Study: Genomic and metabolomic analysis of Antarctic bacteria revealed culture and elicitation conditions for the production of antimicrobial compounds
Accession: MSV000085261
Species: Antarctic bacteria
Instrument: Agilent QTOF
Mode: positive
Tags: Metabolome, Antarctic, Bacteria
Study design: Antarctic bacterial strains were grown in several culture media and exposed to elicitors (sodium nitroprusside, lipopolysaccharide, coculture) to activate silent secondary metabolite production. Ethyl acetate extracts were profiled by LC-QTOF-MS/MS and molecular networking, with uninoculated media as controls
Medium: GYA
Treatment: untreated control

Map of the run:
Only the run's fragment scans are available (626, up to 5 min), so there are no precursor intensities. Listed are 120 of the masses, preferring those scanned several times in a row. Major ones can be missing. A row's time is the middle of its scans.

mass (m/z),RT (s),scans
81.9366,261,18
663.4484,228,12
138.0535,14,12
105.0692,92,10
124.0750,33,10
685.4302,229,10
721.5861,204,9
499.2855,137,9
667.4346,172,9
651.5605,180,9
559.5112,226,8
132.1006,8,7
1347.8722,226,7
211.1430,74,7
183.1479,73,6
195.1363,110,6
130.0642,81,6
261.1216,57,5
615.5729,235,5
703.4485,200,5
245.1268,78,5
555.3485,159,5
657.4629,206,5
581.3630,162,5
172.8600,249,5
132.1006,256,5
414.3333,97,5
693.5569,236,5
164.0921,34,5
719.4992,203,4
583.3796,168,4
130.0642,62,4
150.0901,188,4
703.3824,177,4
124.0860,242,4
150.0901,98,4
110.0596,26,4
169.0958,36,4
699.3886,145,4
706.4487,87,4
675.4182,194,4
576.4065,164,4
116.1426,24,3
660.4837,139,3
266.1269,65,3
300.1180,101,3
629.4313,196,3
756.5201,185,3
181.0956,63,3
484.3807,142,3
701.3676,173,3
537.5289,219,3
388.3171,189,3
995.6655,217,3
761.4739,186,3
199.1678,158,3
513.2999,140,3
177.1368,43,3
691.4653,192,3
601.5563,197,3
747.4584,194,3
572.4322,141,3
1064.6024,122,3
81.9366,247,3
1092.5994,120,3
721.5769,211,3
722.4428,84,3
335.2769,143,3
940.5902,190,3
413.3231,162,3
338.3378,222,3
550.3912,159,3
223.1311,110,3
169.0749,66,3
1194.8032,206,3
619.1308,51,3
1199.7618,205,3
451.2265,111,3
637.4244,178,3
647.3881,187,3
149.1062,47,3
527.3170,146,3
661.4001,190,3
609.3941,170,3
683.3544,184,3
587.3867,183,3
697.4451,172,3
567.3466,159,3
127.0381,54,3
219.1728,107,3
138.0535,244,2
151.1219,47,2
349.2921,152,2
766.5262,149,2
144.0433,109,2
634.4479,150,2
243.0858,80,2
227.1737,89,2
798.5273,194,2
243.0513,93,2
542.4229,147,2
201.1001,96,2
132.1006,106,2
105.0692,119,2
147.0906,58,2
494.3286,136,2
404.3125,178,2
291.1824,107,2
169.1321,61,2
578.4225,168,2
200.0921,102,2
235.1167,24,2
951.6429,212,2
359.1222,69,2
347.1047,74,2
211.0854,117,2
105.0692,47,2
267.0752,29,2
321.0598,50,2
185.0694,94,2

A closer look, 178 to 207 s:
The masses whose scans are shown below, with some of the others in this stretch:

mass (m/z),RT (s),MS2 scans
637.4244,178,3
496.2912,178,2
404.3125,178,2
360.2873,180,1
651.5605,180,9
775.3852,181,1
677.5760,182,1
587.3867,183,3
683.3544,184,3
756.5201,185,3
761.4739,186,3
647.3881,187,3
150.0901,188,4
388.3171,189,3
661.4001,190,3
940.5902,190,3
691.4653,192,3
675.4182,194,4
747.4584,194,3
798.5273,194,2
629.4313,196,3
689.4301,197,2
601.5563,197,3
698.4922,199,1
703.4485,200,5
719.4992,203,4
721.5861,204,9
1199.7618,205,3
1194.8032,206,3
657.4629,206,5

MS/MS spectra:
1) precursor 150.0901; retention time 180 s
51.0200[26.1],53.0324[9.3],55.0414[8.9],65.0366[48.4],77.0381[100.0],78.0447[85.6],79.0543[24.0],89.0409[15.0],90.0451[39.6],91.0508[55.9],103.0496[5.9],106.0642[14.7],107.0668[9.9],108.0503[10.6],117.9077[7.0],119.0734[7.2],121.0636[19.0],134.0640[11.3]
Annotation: Ion C9H12NO+, likely [M+H]+ of C9H11NO; structure open. Estimated probability 0.92.
Peak assignments:
  121.0636 = C8H9O+ loss of CH3N
  106.0642 = C7H8N+ loss of C2H4O
  79.0543 = C6H7+ loss of C3H5NO
  77.0381 = C6H5+ loss of C3H7NO
Candidates for C9H11NO [M+H]+, with the chance of each:
  4-(Dimethylamino)benzaldehyde, CN(C)c1ccc(C=O)cc1, p=5%
  N-(2,4-Dimethylphenyl)formamide, Cc1ccc(NC=O)c(C)c1, p=4%
  Cc1cccc2c1OCNC2 (in silico), p=3%
  not listed, p=88%

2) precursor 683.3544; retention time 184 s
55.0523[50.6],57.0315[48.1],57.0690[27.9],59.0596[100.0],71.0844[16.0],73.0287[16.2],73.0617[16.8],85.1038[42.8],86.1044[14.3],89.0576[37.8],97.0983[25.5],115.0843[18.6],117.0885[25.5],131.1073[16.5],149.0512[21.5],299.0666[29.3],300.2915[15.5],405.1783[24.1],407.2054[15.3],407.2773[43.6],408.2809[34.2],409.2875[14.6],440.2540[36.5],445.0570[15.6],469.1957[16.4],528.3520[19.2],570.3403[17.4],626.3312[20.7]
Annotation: By mass alone: 73.0287 C3H5O2+, 71.0844 C5H11+, 59.0596 C2H7N2+, 57.0690 C4H9+.

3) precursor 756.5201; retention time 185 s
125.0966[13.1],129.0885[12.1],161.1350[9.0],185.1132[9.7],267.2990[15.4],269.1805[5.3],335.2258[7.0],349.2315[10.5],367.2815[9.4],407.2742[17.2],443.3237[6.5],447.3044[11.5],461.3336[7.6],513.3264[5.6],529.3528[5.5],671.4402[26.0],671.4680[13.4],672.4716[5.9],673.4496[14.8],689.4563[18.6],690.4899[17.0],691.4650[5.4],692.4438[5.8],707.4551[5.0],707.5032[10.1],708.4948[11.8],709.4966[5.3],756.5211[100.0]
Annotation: Best ion formula, uncertain: C41H75NO9P+. This scan alone may not settle the call. Estimated probability 0.68.
Peak assignments:
  756.5211 = C41H75NO9P+ (precursor)
  708.4948 = C40H71NO7P+ loss of CH4O2
  707.4551 = C40H68O8P+
  691.4650 = C40H68O7P+
  689.4563 = C40H66O7P+
  671.4680 = C37H68O8P+ loss of C4H7NO
  671.4402 = C40H64O6P+
  529.3528 = C25H54O9P+
  447.3044 = C27H44O3P+
  367.2815 = C22H39O4+
  125.0966 = C8H13O+

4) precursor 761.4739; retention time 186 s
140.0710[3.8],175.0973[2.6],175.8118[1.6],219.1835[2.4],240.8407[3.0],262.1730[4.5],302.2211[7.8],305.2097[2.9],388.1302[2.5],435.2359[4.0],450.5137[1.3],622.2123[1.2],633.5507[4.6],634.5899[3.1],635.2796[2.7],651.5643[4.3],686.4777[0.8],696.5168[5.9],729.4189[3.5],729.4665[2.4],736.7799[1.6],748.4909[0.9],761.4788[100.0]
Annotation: Best ion formula, uncertain: C41H70NaO11+. This ion alone may not settle the call.

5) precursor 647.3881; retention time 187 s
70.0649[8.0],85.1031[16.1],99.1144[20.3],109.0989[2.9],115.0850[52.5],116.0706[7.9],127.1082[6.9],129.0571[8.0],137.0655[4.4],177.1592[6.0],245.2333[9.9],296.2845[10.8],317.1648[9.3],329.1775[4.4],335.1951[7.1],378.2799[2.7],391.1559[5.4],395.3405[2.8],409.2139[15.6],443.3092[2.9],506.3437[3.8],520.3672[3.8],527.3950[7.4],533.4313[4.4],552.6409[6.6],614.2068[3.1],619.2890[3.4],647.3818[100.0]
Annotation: By mass alone: 116.0706 C5H10NO2+, 115.0850 C5H11N2O+, 70.0649 C4H8N+. Commonly read as 70.0649 (proline immonium), though other structures fit.

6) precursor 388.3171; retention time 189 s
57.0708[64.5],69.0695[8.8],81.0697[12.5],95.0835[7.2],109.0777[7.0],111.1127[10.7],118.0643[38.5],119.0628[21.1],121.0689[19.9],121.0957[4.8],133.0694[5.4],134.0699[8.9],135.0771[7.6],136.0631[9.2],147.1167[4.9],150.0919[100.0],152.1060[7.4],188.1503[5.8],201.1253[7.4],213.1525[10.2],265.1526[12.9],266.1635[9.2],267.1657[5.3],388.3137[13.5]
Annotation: By mass alone: 81.0697 C6H9+, 69.0695 C5H9+, 57.0708 C4H9+. Tentative formulas, best first: C25H42NO2+ 0.45.

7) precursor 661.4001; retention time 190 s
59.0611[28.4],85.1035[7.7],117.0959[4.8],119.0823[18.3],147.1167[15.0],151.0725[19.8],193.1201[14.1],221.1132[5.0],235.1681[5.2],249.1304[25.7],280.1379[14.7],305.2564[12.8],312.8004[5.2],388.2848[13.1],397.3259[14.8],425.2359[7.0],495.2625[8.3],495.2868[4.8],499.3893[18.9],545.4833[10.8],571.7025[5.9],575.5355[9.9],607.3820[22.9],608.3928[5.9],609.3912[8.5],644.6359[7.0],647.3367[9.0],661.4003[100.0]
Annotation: By mass alone: 147.1167 C11H15+, 59.0611 C2H7N2+.

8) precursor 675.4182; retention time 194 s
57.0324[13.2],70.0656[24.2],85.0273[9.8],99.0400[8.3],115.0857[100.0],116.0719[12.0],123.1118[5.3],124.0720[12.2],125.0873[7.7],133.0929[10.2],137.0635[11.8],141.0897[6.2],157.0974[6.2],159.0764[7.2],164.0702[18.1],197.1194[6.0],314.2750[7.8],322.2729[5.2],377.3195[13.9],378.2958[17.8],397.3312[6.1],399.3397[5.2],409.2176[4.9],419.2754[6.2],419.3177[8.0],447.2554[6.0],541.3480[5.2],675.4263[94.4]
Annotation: By mass alone: 116.0719 C5H10NO2+, 115.0857 C5H11N2O+, 70.0656 C4H8N+, 57.0324 C3H5O+. Commonly read as 70.0656 (proline immonium), though other structures fit.

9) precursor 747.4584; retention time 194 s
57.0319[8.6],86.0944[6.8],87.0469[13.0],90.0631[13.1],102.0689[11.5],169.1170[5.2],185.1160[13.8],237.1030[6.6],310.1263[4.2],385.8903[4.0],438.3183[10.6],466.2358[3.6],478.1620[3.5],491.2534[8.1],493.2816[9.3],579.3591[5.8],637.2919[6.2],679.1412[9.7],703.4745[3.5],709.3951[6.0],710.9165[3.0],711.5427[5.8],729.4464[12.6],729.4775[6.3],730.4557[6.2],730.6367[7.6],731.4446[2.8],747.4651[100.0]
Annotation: Mass differences fit H2O to 729.4464. By mass alone: 57.0319 C3H5O+.

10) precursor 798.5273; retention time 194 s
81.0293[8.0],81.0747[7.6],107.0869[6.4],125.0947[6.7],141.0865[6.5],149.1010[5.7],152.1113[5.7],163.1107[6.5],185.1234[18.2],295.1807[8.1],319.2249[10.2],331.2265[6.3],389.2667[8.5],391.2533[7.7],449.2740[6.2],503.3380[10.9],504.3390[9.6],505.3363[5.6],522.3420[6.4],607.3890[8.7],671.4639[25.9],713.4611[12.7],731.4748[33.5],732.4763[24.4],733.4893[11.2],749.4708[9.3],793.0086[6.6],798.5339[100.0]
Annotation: Best ion formula, uncertain: C43H76NO12+. This scan alone may not settle the call. Estimated probability 0.81.
Peak assignments:
  798.5339 = C43H76NO12+ (precursor)
  733.4893 = C42H69O10+
  731.4748 = C42H67O10+
  713.4611 = C42H65O9+
  671.4639 = C37H67O10+ loss of C6H9NO2
  522.3420 = C29H48NO7+
  505.3363 = C26H49O9+
  503.3380 = C30H47O6+
  449.2740 = C22H41O9+
  389.2667 = C24H37O4+
  331.2265 = C21H31O3+
  319.2249 = C20H31O3+
  163.1107 = C11H15O+
  125.0947 = C8H13O+

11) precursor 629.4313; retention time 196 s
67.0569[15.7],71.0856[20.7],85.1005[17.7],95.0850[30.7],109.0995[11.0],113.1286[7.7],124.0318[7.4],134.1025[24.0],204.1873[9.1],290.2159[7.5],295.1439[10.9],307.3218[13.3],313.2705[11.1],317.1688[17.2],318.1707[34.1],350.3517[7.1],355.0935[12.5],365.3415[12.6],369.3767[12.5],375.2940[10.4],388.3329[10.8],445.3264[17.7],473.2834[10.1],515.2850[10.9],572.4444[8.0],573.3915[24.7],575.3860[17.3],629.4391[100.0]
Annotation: By mass alone: 85.1005 C6H13+, 71.0856 C5H11+.

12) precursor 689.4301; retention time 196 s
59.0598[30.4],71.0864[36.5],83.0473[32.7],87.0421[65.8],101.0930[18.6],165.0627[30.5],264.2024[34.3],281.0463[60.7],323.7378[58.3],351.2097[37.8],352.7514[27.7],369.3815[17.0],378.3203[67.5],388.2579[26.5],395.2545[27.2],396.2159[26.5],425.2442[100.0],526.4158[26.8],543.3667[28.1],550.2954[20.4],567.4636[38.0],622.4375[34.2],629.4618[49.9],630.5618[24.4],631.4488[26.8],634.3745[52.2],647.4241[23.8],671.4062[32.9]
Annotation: Mass differences fit C2H2O to 647.4241. By mass alone: 71.0864 C5H11+, 59.0598 C2H7N2+.

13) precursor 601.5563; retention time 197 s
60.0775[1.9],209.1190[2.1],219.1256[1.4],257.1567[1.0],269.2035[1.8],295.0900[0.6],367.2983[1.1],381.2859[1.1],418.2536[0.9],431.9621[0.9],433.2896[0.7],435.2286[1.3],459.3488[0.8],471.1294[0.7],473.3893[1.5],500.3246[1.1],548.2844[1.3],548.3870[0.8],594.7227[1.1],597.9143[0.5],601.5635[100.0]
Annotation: Best ion formula, uncertain: C37H74N2NaO2+. This ion alone may not settle the call.

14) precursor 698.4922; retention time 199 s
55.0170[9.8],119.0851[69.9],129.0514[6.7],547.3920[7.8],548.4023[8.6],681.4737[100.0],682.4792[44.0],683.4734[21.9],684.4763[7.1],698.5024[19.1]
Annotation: Best ion formula, uncertain: C42H68NO7+. This scan alone may not settle the call. Estimated probability 0.70.
Peak assignments:
  698.5024 = C42H68NO7+ (precursor)
  681.4737 = C42H65O7+ loss of NH3
  547.3920 = C33H55O6+ loss of C9H13NO
  119.0851 = C9H11+
  55.0170 = C3H3O+

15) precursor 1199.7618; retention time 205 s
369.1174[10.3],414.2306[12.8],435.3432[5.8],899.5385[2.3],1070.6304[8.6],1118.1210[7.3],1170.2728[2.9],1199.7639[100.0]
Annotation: Tentatively Antioxidant 1010, CC(C)(C)c1cc(CCC(=O)OCC(COC(=O)CCc2cc(C(C)(C)C)c(O)c(C(C)(C)C)c2)(COC(=O)CCc2cc(C(C)(C)C)c(O)c(C(C)(C)C)c2)COC(=O)CCc2cc(C(C)(C)C)c(O)c(C(C)(C)C)c2)cc(C(C)(C)C)c1O (C73H108O12, [M+Na]+). This scan alone may not settle the call. Estimated probability 0.64.
Candidates for C73H108O12 [M+Na]+, with the chance of each:
  Antioxidant 1010, CC(C)(C)c1cc(CCC(=O)OCC(COC(=O)CCc2cc(C(C)(C)C)c(O)c(C(C)(C)C)c2)(COC(=O)CCc2cc(C(C)(C)C)c(O)c(C(C)(C)C)c2)COC(=O)CCc2cc(C(C)(C)C)c(O)c(C(C)(C)C)c2)cc(C(C)(C)C)c1O, p=64%
  not listed, p=36%

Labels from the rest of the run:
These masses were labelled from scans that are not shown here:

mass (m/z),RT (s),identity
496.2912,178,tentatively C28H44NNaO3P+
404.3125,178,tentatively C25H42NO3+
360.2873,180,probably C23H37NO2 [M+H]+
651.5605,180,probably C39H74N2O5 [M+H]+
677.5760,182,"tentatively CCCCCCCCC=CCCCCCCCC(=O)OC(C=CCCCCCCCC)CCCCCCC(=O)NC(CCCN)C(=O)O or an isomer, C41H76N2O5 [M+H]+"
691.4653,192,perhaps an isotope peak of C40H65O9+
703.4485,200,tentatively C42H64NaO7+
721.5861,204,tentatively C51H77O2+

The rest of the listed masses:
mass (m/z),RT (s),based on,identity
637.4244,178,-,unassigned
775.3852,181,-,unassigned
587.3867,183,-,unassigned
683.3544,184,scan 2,unassigned
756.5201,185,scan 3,tentatively C41H75NO9P+
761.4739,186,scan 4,tentatively C41H70NaO11+
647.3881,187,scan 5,unassigned
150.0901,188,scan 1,probably C9H11NO [M+H]+
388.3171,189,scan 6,unassigned
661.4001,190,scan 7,unassigned
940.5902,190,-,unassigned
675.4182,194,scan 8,unassigned
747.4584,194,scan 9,unassigned
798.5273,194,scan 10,tentatively C43H76NO12+
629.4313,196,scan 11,unassigned
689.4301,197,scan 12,unassigned
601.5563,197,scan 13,tentatively C37H74N2NaO2+
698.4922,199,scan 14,tentatively C42H68NO7+
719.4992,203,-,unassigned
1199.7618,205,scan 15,"tentatively Antioxidant 1010, C73H108O12 [M+Na]+, usually a lab contaminant"
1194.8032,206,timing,"probably [M+NH4]+ of the molecule that gives 1199.7618 (tentatively Antioxidant 1010), usually a lab contaminant"
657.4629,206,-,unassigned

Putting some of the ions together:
- At 205 s, 2 masses probably come from one molecule, tentatively Antioxidant 1010 (C73H108O12), usually a lab contaminant: 1199.7618 [M+Na]+ and 1194.8032 [M+NH4]+.